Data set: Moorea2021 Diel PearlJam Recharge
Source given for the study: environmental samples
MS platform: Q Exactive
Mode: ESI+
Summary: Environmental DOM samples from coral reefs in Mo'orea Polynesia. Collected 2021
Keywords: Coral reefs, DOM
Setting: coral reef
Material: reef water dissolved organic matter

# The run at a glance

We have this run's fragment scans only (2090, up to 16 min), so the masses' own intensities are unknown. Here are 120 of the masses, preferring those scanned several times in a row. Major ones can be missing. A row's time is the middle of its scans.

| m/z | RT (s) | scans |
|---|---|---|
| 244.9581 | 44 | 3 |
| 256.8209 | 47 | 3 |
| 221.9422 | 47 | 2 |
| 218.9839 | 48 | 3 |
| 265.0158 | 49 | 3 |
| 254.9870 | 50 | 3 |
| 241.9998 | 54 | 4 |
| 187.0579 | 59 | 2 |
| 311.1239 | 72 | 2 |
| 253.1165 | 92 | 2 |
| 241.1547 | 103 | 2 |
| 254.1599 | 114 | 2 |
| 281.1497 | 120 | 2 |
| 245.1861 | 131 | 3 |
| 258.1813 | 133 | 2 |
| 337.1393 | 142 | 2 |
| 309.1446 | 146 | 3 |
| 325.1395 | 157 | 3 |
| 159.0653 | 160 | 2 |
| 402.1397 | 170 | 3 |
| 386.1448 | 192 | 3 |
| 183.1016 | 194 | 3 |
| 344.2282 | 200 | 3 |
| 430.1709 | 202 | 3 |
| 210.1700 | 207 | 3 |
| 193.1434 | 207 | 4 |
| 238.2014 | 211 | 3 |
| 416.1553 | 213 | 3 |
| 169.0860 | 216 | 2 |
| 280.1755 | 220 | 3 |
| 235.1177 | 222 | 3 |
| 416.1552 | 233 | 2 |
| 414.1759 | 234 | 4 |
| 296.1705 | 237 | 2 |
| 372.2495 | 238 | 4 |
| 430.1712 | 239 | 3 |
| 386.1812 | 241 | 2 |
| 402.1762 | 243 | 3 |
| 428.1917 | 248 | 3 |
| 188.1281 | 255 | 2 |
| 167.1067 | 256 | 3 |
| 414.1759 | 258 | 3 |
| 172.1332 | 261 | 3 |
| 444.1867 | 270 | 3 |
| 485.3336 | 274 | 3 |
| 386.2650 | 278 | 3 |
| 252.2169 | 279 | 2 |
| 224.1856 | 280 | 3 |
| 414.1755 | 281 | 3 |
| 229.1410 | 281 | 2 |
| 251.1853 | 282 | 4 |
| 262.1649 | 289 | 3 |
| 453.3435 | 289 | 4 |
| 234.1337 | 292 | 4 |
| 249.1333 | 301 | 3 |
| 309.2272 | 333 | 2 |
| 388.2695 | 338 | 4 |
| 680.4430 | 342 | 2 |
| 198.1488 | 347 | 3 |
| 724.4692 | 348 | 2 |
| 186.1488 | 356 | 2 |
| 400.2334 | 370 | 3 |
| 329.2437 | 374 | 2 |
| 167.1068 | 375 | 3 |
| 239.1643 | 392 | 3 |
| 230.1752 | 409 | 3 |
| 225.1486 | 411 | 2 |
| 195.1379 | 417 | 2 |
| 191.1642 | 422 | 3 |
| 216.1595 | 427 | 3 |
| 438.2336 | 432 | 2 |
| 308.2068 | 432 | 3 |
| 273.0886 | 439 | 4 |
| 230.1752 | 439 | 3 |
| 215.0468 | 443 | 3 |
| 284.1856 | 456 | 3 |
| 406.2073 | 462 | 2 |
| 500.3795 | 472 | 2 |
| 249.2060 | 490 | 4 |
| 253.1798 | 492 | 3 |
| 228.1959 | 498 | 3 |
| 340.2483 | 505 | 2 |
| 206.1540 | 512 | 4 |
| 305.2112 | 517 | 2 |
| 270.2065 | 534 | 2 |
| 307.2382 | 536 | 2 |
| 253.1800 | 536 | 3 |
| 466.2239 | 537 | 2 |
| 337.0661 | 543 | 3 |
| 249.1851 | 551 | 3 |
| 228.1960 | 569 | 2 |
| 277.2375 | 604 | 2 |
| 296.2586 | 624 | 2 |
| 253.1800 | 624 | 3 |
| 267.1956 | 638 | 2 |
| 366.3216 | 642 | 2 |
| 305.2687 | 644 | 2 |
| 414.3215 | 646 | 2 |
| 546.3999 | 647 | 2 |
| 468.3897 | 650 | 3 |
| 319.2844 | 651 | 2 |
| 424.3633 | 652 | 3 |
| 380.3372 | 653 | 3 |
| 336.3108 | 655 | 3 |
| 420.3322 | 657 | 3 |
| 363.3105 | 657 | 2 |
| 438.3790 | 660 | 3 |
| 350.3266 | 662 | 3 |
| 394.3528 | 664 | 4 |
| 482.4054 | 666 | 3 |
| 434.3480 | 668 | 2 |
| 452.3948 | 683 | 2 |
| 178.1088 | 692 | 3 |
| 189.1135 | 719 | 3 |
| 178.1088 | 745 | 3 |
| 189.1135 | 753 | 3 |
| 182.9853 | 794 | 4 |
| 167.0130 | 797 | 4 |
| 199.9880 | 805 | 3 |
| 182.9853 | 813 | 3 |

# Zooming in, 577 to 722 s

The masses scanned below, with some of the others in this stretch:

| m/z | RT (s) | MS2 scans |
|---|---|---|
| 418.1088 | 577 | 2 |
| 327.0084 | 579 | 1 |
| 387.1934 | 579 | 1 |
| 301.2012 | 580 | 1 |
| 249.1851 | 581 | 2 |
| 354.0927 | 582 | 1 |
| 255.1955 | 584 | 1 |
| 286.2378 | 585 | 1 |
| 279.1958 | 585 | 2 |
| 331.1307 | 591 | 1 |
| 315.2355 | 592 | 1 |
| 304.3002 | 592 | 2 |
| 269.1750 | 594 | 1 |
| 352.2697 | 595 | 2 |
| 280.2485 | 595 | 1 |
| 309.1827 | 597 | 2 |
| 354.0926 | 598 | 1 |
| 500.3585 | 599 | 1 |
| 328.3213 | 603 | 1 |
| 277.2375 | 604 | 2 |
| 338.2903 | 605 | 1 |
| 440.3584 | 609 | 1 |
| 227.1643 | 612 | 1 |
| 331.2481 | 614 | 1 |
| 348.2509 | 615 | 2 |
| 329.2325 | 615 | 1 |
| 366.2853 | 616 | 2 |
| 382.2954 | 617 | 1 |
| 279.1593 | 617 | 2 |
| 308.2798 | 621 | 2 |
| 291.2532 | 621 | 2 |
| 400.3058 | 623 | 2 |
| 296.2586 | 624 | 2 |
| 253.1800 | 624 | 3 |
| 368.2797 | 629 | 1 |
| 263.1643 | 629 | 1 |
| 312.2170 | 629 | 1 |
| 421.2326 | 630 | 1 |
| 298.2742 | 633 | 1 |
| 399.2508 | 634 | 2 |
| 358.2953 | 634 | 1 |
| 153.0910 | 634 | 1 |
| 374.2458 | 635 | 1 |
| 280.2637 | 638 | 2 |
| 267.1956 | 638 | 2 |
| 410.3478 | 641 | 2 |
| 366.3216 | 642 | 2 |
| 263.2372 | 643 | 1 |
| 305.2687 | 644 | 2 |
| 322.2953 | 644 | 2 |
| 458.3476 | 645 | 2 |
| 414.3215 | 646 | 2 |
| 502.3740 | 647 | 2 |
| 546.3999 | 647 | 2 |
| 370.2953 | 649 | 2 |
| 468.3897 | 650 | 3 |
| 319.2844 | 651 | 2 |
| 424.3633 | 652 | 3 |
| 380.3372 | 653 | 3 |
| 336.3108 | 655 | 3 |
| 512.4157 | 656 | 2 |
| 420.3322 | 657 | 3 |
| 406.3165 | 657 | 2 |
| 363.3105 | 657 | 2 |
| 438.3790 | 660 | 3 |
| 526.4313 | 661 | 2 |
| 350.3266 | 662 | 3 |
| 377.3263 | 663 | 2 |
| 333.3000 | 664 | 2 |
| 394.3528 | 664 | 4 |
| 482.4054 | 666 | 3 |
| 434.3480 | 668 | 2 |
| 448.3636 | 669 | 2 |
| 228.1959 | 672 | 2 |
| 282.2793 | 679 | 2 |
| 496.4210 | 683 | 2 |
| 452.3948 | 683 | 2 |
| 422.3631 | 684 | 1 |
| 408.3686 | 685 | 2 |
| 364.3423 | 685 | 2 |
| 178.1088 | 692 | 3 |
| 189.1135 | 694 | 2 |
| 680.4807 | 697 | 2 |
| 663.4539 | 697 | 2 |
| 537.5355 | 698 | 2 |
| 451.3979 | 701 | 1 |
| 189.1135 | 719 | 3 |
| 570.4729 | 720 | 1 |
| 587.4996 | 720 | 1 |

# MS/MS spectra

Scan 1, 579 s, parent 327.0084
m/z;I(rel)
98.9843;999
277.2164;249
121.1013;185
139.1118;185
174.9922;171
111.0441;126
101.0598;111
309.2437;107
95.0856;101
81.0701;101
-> Likely formula C9H18Cl3O4P ([M+H]+, ion C9H19Cl3O4P+).
Peaks:
- 139.1118: C9H15O+
- 121.1013: C9H13+
- 95.0856: C7H11+
- 81.0701: C6H9+

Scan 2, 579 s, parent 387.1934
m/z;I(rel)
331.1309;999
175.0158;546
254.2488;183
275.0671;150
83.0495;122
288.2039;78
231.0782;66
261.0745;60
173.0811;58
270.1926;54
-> Likely formula C21H26N2O5 ([M+H]+, ion C21H27N2O5+).

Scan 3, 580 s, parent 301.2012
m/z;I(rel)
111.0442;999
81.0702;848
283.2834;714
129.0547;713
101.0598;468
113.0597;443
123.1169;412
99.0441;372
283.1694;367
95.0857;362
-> Tentative composition C16H29O5+.
Peaks:
- 129.0547: C6H9O3+
- 123.1169: C9H15+
- 113.0597: C6H9O2+
- 111.0442: C6H7O2+
- 101.0598: C5H9O2+
- 99.0441: C5H7O2+
- 95.0857: C7H11+
- 81.0702: C6H9+

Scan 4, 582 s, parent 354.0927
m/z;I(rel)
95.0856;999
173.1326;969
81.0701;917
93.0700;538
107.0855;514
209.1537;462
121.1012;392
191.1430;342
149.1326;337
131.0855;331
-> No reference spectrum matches. Candidate ion formulas, none certain: C17H21ClNO3S+, score 0.43. Low-mass fragments fit 149.1326 C11H17+, 131.0855 C10H11+, 121.1012 C9H13+, 107.0855 C8H11+, 95.0856 C7H11+, 93.0700 C7H9+, 81.0701 C6H9+.

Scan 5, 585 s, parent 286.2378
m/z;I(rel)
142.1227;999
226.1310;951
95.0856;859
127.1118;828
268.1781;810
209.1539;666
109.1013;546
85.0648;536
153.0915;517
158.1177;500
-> Tentative composition C16H32NO3+.
Peaks:
- 209.1539: C13H21O2+
- 158.1177: C8H16NO2+
- 153.0915: C9H13O2+
- 142.1227: C8H16NO+
- 127.1118: C8H15O+
- 109.1013: C8H13+
- 95.0856: C7H11+
- 85.0648: C5H9O+

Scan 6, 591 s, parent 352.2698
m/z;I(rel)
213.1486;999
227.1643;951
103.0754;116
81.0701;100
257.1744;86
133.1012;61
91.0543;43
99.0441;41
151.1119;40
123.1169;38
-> Tentative composition C17H38NO6+. This spectrum alone may not be enough to confirm it. Some main peaks are unassigned, so the spectrum may be mixed.

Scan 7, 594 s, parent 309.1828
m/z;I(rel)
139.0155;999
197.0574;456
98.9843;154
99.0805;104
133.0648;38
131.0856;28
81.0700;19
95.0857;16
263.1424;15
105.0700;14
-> Tentative composition C14H30O5P+.
Peaks:
- 197.0574: C6H14O5P+
- 139.0155: C3H8O4P+
- 99.0805: C6H11O+
- 98.9843: H4O4P+

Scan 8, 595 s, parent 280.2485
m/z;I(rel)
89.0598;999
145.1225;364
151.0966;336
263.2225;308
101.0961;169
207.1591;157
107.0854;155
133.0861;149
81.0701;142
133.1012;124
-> Likely 1-[2-[2-(2-butoxyethoxy)ethoxy]ethoxy]butane, CCCCOCCOCCOCCOCCCC (C14H30O4, [M+NH4]+).
Possible structures for C14H30O4 [M+NH4]+ (probability):
- 0.71 1-[2-[2-(2-butoxyethoxy)ethoxy]ethoxy]butane, CCCCOCCOCCOCCOCCCC
- 0.04 CC(C)COCCOCCOCCOCC(C)C
- 0.25 none of these
Peaks:
- 263.2225: C14H31O4+ (NH3 lost)
- 207.1591: C10H23O4+ (piece *OCCOCCOCCOCCCC)
- 151.0966: C6H15O4+
- 145.1225: C8H17O2+ (piece *CCOCCOCCCC)
- 133.1012: C10H13+
- 107.0854: C8H11+
- 101.0961: C6H13O+ (piece *CCOCCCC)
- 81.0701: C6H9+

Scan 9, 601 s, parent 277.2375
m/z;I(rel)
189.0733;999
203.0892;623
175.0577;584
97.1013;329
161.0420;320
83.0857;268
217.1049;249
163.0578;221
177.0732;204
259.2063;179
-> Likely formula C15H32O4 ([M+H]+, ion C15H33O4+).

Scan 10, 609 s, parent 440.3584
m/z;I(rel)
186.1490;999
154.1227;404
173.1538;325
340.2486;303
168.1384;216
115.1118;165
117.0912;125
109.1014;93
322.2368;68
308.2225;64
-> Composition C22H50NO7+; not identified further. Likely class: Organooxygen compounds. A better scan would help confirm this.
Peaks:
- 186.1490: C10H20NO2+
- 173.1538: C10H21O2+
- 168.1384: C10H18NO+
- 154.1227: C9H16NO+
- 117.0912: C6H13O2+
- 115.1118: C7H15O+
- 109.1014: C8H13+

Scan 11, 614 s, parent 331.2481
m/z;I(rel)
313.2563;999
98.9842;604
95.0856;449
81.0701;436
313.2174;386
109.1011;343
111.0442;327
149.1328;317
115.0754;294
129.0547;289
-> Likely formula C18H34O5 ([M+H]+, ion C18H35O5+). A better scan would help confirm this.
Peaks:
- 149.1328: C11H17+
- 129.0547: C6H9O3+
- 115.0754: C6H11O2+
- 111.0442: C6H7O2+
- 109.1011: C8H13+
- 95.0856: C7H11+
- 81.0701: C6H9+

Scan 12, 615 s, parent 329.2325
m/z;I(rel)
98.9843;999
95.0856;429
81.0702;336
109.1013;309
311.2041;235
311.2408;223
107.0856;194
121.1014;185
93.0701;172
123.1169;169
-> Composition C18H33O5+; not identified further. A better scan would help confirm this.
Peaks:
- 123.1169: C9H15+
- 121.1014: C9H13+
- 109.1013: C8H13+
- 107.0856: C8H11+
- 95.0856: C7H11+
- 93.0701: C7H9+
- 81.0702: C6H9+

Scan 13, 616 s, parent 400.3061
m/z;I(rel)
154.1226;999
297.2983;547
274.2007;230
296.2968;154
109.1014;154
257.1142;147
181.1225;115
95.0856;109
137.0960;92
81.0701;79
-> Tentative composition C22H42NO5+. This ion alone may not settle the call.
Peaks:
- 274.2007: C14H28NO4+
- 181.1225: C11H17O2+
- 154.1226: C9H16NO+
- 137.0960: C9H13O+
- 109.1014: C8H13+
- 95.0856: C7H11+
- 81.0701: C6H9+

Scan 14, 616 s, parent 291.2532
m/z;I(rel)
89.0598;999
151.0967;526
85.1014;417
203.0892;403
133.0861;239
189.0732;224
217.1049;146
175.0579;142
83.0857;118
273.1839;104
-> Tentatively 2-[2-(2-decoxyethoxy)ethoxy]ethanol, CCCCCCCCCCOCCOCCOCCO or a related isomer (C16H34O4, [M+H]+).
Peaks:
- 151.0967: C6H15O4+
- 85.1014: C6H13+
- 83.0857: C6H11+

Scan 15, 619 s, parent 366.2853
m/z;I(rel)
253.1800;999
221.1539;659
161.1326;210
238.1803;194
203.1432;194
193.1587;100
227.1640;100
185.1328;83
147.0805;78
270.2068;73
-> Tentative composition C18H40NO6+. This ion alone may not settle the call.
Peaks:
- 270.2068: C15H28NO3+
- 253.1800: C15H25O3+
- 193.1587: C13H21O+
- 185.1328: C14H17+
- 161.1326: C12H17+
- 147.0805: C10H11O+

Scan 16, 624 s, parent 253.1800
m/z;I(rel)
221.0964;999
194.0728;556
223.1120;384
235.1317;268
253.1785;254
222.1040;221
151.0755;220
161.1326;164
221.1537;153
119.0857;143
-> Tentative composition C15H25O3+.

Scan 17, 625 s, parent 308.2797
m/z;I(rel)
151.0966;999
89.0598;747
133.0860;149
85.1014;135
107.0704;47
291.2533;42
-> Appears at about the same time as scan 14, and the two masses fit one molecule, C16H34O4, as [M+H]+ there and [M+NH4]+ here. Tentatively 2-[2-(2-decoxyethoxy)ethoxy]ethanol, CCCCCCCCCCOCCOCCOCCO or a related isomer (C16H34O4, [M+NH4]+).
Peaks:
- 291.2533: C16H35O4+ (NH3 lost)
- 151.0966: C6H15O4+
- 107.0704: C4H11O3+
- 85.1014: C6H13+

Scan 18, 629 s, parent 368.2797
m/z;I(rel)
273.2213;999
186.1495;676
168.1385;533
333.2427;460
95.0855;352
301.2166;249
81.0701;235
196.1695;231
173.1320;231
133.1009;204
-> Composition C21H38NO4+; not identified further. Likely class: Prenol lipids.
Peaks:
- 333.2427: C21H33O3+ (H2O + NH3 lost)
- 301.2166: C20H29O2+
- 273.2213: C19H29O+
- 196.1695: C12H22NO+
- 186.1495: C10H20NO2+
- 173.1320: C13H17+
- 168.1385: C10H18NO+
- 133.1009: C10H13+
- 95.0855: C7H11+
- 81.0701: C6H9+

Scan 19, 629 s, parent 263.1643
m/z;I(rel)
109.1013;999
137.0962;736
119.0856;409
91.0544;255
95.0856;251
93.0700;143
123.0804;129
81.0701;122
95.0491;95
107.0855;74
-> Composition C16H23O3+; not identified further.
Peaks:
- 137.0962: C9H13O+
- 123.0804: C8H11O+
- 119.0856: C9H11+
- 109.1013: C8H13+
- 107.0855: C8H11+
- 95.0856: C7H11+
- 95.0491: C6H7O+
- 93.0700: C7H9+
- 91.0544: C7H7+
- 81.0701: C6H9+

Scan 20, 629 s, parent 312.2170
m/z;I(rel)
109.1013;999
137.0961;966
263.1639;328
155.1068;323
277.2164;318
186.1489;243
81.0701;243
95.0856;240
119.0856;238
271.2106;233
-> Composition C17H30NO4+; not identified further.
Peaks:
- 263.1639: C16H23O3+
- 186.1489: C10H20NO2+
- 155.1068: C9H15O2+
- 137.0961: C9H13O+
- 119.0856: C9H11+
- 109.1013: C8H13+
- 95.0856: C7H11+
- 81.0701: C6H9+

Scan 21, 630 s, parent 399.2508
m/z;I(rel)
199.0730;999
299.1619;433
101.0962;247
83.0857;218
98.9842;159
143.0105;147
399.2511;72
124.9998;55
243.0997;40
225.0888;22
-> [M+H]+, C18H39O7P, CCCCOCCOP(=O)(OCCOCCCC)OCCOCCCC, Tri(butoxyethyl)phosphate [level 2].
Peaks:
- 399.2511: C18H40O7P+ (precursor)
- 299.1619: C12H28O6P+ (piece *OP(=O)(OCCOCCCC)OCCOCCCC)
- 243.0997: C8H20O6P+
- 225.0888: C8H18O5P+
- 199.0730: C6H16O5P+
- 143.0105: C2H8O5P+
- 124.9998: C2H6O4P+
- 101.0962: C6H13O+ (piece *CCOCCCC)
- 98.9842: H4O4P+
- 83.0857: C6H11+

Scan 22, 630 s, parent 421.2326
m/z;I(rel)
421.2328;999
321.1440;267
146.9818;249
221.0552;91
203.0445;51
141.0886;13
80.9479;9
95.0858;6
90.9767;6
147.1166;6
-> Appears at about the same time as scan 21, and the two masses fit one molecule, C18H39O7P, as [M+H]+ there and [M+Na]+ here. The ion is then C18H39NaO7P+.
Possible structures for C18H39O7P [M+Na]+ (probability):
- 0.17 Tri(butoxyethyl)phosphate, CCCCOCCOP(=O)(OCCOCCCC)OCCOCCCC
- 0.83 none of these
Peaks:
- 421.2328: C18H39NaO7P+ (precursor)
- 321.1440: C12H27NaO6P+
- 221.0552: C6H15NaO5P+
- 203.0445: C6H13NaO4P+
- 146.9818: C2H5NaO4P+
- 141.0886: C6H14NaO2+

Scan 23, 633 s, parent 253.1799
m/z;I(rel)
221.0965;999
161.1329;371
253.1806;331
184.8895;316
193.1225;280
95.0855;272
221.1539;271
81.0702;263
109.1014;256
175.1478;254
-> Composition C15H25O3+; not identified further.
Peaks:
- 253.1806: C15H25O3+ (precursor)
- 221.1539: C14H21O2+ (CH4O lost)
- 193.1225: C12H17O2+ (C3H8O lost)
- 175.1478: C13H19+ (C2H6O3 lost)
- 161.1329: C12H17+ (C3H8O3 lost)
- 109.1014: C8H13+
- 95.0855: C7H11+
- 81.0702: C6H9+

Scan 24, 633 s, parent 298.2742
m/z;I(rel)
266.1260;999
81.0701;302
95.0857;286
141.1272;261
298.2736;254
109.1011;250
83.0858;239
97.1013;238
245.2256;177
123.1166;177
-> Composition C18H36NO2+; not identified further.
Peaks:
- 298.2736: C18H36NO2+ (precursor)
- 245.2256: C18H29+ (2 H2O + NH3 lost)
- 141.1272: C9H17O+
- 123.1166: C9H15+
- 109.1011: C8H13+
- 97.1013: C7H13+
- 95.0857: C7H11+
- 83.0858: C6H11+
- 81.0701: C6H9+

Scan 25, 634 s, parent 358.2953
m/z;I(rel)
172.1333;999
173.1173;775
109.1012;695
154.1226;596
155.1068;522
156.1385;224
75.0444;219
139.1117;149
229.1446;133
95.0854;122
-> Composition C20H40NO4+; not identified further.
Peaks:
- 229.1446: C12H21O4+
- 173.1173: C9H17O3+
- 172.1333: C9H18NO2+
- 156.1385: C9H18NO+
- 155.1068: C9H15O2+
- 154.1226: C9H16NO+
- 139.1117: C9H15O+
- 109.1012: C8H13+
- 95.0854: C7H11+
- 75.0444: C3H7O2+

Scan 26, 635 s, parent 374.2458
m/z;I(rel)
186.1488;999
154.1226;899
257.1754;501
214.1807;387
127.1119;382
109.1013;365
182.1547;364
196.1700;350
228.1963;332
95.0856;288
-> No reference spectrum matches. Candidate ion formulas, none certain: C19H37NO4P+, score 0.12. Low-mass fragments fit 154.1226 C9H16NO+, 127.1119 C8H15O+, 109.1013 C8H13+, 95.0856 C7H11+.

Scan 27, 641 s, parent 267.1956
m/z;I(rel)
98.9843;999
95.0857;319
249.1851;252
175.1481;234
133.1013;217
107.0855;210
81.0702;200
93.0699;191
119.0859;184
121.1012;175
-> Composition C16H27O3+; not identified further.
Peaks:
- 249.1851: C16H25O2+ (H2O lost)
- 175.1481: C13H19+ (C3H8O3 lost)
- 133.1013: C10H13+
- 121.1012: C9H13+
- 119.0859: C9H11+
- 107.0855: C8H11+
- 95.0857: C7H11+
- 93.0699: C7H9+
- 81.0702: C6H9+

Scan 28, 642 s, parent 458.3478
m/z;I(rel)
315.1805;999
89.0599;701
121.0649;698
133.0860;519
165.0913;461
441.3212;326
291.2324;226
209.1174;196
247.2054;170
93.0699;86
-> Likely formula C25H44O6 ([M+NH4]+, ion C25H48NO6+). Likely class: Benzene and substituted derivatives.
Possible structures for C25H44O6 [M+NH4]+ (probability):
- 0.28 CCCCCCC(C)(C)c1ccc(OCCOCCOCCOCCOCCO)cc1
- 0.14 CCCCCCCCCc1ccc(OCCOCCOCCOCCOCCO)cc1
- 0.58 none of these
Peaks:
- 441.3212: C25H45O6+ (NH3 lost)
- 315.1805: C16H27O6+
- 247.2054: C17H27O+
- 209.1174: C12H17O3+
- 165.0913: C10H13O2+
- 121.0649: C8H9O+
- 93.0699: C7H9+

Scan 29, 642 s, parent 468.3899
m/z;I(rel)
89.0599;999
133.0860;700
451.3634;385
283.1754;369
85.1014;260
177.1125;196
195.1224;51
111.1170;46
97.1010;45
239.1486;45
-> Likely formula C24H50O7 ([M+NH4]+, ion C24H54NO7+).
Possible structures for C24H50O7 [M+NH4]+ (probability):
- 0.38 Hexaethylene glycol monododecyl ether, CCCCCCCCCCCCOCCOCCOCCOCCOCCOCCO
- 0.05 CCCCCCCCCCC(C)OCCOCCOCCOCCOCCOCCO (in silico)
- 0.57 none of these
Peaks:
- 451.3634: C24H51O7+ (NH3 lost)
- 283.1754: C12H27O7+
- 239.1486: C10H23O6+
- 195.1224: C8H19O5+
- 111.1170: C8H15+
- 97.1010: C7H13+
- 85.1014: C6H13+

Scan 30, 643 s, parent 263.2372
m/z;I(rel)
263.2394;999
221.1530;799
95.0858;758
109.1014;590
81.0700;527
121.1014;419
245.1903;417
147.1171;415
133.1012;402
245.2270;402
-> Composition C18H31O+; not identified further.
Peaks:
- 263.2394: C18H31O+ (precursor)
- 245.2270: C18H29+ (H2O lost)
- 147.1171: C11H15+
- 133.1012: C10H13+
- 121.1014: C9H13+
- 109.1014: C8H13+
- 95.0858: C7H11+
- 81.0700: C6H9+

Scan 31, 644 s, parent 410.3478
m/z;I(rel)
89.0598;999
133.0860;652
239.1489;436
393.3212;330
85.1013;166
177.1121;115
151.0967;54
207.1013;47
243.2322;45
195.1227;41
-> Tentatively 2-[2-[2-[2-(2-undecoxyethoxy)ethoxy]ethoxy]ethoxy]ethanol, CCCCCCCCCCCOCCOCCOCCOCCOCCO or a related isomer (C21H44O6, [M+NH4]+). Likely class: Organooxygen compounds.
Peaks:
- 393.3212: C21H45O6+ (NH3 lost)
- 239.1489: C10H23O6+
- 195.1227: C8H19O5+
- 151.0967: C6H15O4+
- 85.1013: C6H13+

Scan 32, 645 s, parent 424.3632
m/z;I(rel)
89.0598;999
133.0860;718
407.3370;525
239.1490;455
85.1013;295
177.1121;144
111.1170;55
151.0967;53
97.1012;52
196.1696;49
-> Likely Laureth-5, CCCCCCCCCCCCOCCOCCOCCOCCOCCO or a close isomer (C22H46O6, [M+NH4]+).
Peaks:
- 407.3370: C22H47O6+ (NH3 lost)
- 239.1490: C10H23O6+
- 196.1696: C12H22NO+
- 151.0967: C6H15O4+
- 111.1170: C8H15+
- 97.1012: C7H13+
- 85.1013: C6H13+

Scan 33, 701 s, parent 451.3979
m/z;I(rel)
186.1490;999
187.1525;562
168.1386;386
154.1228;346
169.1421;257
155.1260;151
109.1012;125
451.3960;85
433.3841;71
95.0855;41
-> Composition C28H52NO3+; not identified further. What was isolated is the M+1 isotope of that ion.

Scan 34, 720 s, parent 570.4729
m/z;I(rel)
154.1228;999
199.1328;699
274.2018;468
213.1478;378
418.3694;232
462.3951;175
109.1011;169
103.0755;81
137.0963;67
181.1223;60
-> Likely formula C33H63NO6 ([M+H]+, ion C33H64NO6+).
Peaks:
- 274.2018: C14H28NO4+
- 213.1478: C12H21O3+
- 199.1328: C11H19O3+
- 181.1223: C11H17O2+
- 154.1228: C9H16NO+
- 137.0963: C9H13O+
- 109.1011: C8H13+
- 103.0755: C5H11O2+

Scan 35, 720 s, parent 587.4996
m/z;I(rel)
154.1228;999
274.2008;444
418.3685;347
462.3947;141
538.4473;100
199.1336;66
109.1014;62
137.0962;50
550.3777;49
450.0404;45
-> Comes out with scan 34, and together they fit one molecule, C33H63NO6, as [M+H]+ there and [M+NH4]+ here. The ion is then C33H67N2O6+.
Peaks:
- 538.4473: C32H60NO5+
- 274.2008: C14H28NO4+
- 199.1336: C11H19O3+
- 154.1228: C9H16NO+
- 137.0962: C9H13O+
- 109.1014: C8H13+

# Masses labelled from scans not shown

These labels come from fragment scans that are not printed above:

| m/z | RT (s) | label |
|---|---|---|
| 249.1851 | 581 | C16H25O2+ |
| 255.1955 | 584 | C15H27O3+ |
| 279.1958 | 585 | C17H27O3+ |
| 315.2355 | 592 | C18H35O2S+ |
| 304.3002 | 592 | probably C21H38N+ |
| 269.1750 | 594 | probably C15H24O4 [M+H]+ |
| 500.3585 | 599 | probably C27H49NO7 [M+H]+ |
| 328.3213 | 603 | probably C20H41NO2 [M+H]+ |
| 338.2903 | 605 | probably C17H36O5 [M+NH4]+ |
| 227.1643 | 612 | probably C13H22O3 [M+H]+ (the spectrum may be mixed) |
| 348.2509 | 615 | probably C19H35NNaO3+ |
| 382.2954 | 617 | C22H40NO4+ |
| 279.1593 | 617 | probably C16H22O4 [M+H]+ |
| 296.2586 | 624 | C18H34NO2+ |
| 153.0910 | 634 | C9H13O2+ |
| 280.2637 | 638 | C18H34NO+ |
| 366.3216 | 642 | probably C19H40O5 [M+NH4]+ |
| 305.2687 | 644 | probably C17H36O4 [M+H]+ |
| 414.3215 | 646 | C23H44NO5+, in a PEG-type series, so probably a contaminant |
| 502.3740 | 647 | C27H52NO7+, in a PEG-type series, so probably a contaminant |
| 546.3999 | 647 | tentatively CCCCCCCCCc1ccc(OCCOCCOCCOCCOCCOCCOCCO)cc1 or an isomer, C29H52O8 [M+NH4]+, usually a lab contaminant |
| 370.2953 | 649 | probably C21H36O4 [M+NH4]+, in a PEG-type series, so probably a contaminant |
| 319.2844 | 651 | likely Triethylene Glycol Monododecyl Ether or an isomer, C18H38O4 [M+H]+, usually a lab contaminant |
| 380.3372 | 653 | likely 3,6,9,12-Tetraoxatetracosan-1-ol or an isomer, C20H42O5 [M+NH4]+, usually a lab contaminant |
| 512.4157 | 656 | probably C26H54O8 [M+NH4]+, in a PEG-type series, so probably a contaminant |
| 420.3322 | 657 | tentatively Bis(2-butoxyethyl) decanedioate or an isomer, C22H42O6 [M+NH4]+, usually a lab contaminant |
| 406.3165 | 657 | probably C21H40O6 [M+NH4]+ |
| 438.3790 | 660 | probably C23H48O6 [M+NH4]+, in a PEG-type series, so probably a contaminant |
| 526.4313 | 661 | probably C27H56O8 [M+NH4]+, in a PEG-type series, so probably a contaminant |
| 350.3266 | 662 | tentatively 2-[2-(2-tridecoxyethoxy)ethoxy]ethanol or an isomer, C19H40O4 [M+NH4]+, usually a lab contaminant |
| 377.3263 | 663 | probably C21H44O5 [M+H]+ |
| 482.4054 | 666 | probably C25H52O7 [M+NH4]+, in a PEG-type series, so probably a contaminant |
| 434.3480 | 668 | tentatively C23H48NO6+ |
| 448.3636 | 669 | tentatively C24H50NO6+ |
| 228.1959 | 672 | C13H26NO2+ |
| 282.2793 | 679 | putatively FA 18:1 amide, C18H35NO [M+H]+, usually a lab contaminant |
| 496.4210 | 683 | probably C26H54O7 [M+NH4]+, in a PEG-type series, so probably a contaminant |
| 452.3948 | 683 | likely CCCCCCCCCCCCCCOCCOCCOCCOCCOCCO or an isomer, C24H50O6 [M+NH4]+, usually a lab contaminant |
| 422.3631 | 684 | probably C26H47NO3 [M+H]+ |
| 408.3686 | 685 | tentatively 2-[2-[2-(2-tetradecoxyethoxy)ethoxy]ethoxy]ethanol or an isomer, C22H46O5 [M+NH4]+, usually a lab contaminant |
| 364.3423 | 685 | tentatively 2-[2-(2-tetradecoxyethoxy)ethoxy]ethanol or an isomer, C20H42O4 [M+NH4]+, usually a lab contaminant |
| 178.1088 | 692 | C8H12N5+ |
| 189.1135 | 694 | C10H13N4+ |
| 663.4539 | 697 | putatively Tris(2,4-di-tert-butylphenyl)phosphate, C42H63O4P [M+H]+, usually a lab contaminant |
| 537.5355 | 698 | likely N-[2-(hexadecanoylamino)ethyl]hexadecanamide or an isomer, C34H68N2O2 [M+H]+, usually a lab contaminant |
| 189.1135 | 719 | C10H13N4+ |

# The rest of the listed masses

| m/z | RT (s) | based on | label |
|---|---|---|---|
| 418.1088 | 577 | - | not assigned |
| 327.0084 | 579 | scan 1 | probably C9H18Cl3O4P [M+H]+ |
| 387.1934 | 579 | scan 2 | probably C21H26N2O5 [M+H]+ |
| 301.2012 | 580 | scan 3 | tentatively C16H29O5+ |
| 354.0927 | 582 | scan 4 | not assigned |
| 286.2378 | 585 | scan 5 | tentatively C16H32NO3+ |
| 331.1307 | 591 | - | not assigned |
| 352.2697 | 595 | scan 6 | tentatively C17H38NO6+ (the spectrum may be mixed) |
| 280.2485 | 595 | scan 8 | likely 1-[2-[2-(2-butoxyethoxy)ethoxy]ethoxy]butane, C14H30O4 [M+NH4]+, usually a lab contaminant |
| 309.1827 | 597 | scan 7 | tentatively C14H30O5P+ |
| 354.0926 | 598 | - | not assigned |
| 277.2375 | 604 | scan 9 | probably C15H32O4 [M+H]+ |
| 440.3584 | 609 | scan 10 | probably C22H50NO7+ |
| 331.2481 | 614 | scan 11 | probably C18H34O5 [M+H]+ |
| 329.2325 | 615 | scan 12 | probably C18H33O5+ |
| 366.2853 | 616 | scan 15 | tentatively C18H40NO6+ |
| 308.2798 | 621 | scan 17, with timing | probably [M+NH4]+ of the molecule that gives 291.2532 (tentatively 2-[2-(2-decoxyethoxy)ethoxy]ethanol or an isomer), usually a lab contaminant |
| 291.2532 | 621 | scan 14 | tentatively 2-[2-(2-decoxyethoxy)ethoxy]ethanol or an isomer, C16H34O4 [M+H]+, usually a lab contaminant |
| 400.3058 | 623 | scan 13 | tentatively C22H42NO5+ |
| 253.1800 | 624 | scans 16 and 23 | tentatively C15H25O3+ |
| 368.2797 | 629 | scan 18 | C21H38NO4+ |
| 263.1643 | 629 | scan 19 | C16H23O3+ |
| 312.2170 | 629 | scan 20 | C17H30NO4+ |
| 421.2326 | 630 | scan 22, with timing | probably [M+Na]+ of the molecule that gives 399.2508 (putatively Tri(butoxyethyl)phosphate), usually a lab contaminant |
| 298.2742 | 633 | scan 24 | C18H36NO2+ |
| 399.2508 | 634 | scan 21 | putatively Tri(butoxyethyl)phosphate, C18H39O7P [M+H]+, usually a lab contaminant |
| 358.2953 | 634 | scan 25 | C20H40NO4+ |
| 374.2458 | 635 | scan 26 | not assigned |
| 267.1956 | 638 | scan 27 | C16H27O3+ |
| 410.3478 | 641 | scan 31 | tentatively 2-[2-[2-[2-(2-undecoxyethoxy)ethoxy]ethoxy]ethoxy]ethanol or an isomer, C21H44O6 [M+NH4]+, usually a lab contaminant |
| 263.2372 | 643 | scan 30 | C18H31O+ |
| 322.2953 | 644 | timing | probably [M+NH4]+ of the molecule that gives 305.2687 (C17H36O4) |
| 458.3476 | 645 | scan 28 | probably C25H44O6 [M+NH4]+, in a PEG-type series, so probably a contaminant |
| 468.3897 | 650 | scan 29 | probably C24H50O7 [M+NH4]+, in a PEG-type series, so probably a contaminant |
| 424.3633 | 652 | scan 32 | likely Laureth-5 or an isomer, C22H46O6 [M+NH4]+, usually a lab contaminant |
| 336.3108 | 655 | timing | probably [M+NH4]+ of the molecule that gives 319.2844 (likely Triethylene Glycol Monododecyl Ether or an isomer), usually a lab contaminant |
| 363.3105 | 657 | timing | probably [M+H]+ of the molecule that gives 380.3372 (likely 3,6,9,12-Tetraoxatetracosan-1-ol or an isomer), usually a lab contaminant |
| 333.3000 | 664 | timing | probably [M+H]+ of the molecule that gives 350.3266 (tentatively 2-[2-(2-tridecoxyethoxy)ethoxy]ethanol or an isomer), usually a lab contaminant |
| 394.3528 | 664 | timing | probably [M+NH4]+ of the molecule that gives 377.3263 (C21H44O5) |
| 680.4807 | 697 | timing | probably [M+NH4]+ of the molecule that gives 663.4539 (putatively Tris(2,4-di-tert-butylphenyl)phosphate), usually a lab contaminant |
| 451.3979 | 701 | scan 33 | perhaps an isotope peak of C28H52NO3+ |
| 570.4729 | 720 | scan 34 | probably C33H63NO6 [M+H]+ |
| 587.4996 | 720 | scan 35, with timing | probably [M+NH4]+ of the molecule that gives 570.4729 (C33H63NO6) |

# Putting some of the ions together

- At 621 s, 2 masses probably come from one molecule, tentatively 2-[2-(2-decoxyethoxy)ethoxy]ethanol or an isomer (C16H34O4), usually a lab contaminant: 291.2532 [M+H]+ and 308.2798 [M+NH4]+.
- At 634 s, 2 masses probably come from one molecule, putatively Tri(butoxyethyl)phosphate (C18H39O7P), usually a lab contaminant: 399.2508 [M+H]+ and 421.2326 [M+Na]+.
- At 644 s, 2 masses probably come from one molecule, C17H36O4: 305.2687 [M+H]+ and 322.2953 [M+NH4]+.
- At 651 s, 2 masses probably come from one molecule, likely Triethylene Glycol Monododecyl Ether or an isomer (C18H38O4), usually a lab contaminant: 319.2844 [M+H]+ and 336.3108 [M+NH4]+.
- At 653 s, 2 masses probably come from one molecule, likely 3,6,9,12-Tetraoxatetracosan-1-ol or an isomer (C20H42O5), usually a lab contaminant: 380.3372 [M+NH4]+ and 363.3105 [M+H]+.
- At 662 s, 2 masses probably come from one molecule, tentatively 2-[2-(2-tridecoxyethoxy)ethoxy]ethanol or an isomer (C19H40O4), usually a lab contaminant: 350.3266 [M+NH4]+ and 333.3000 [M+H]+.
- At 663 s, 2 masses probably come from one molecule, C21H44O5: 377.3263 [M+H]+ and 394.3528 [M+NH4]+.
- At 697 s, 2 masses probably come from one molecule, putatively Tris(2,4-di-tert-butylphenyl)phosphate (C42H63O4P), usually a lab contaminant: 663.4539 [M+H]+ and 680.4807 [M+NH4]+.
- At 720 s, 2 masses probably come from one molecule, C33H63NO6: 570.4729 [M+H]+ and 587.4996 [M+NH4]+.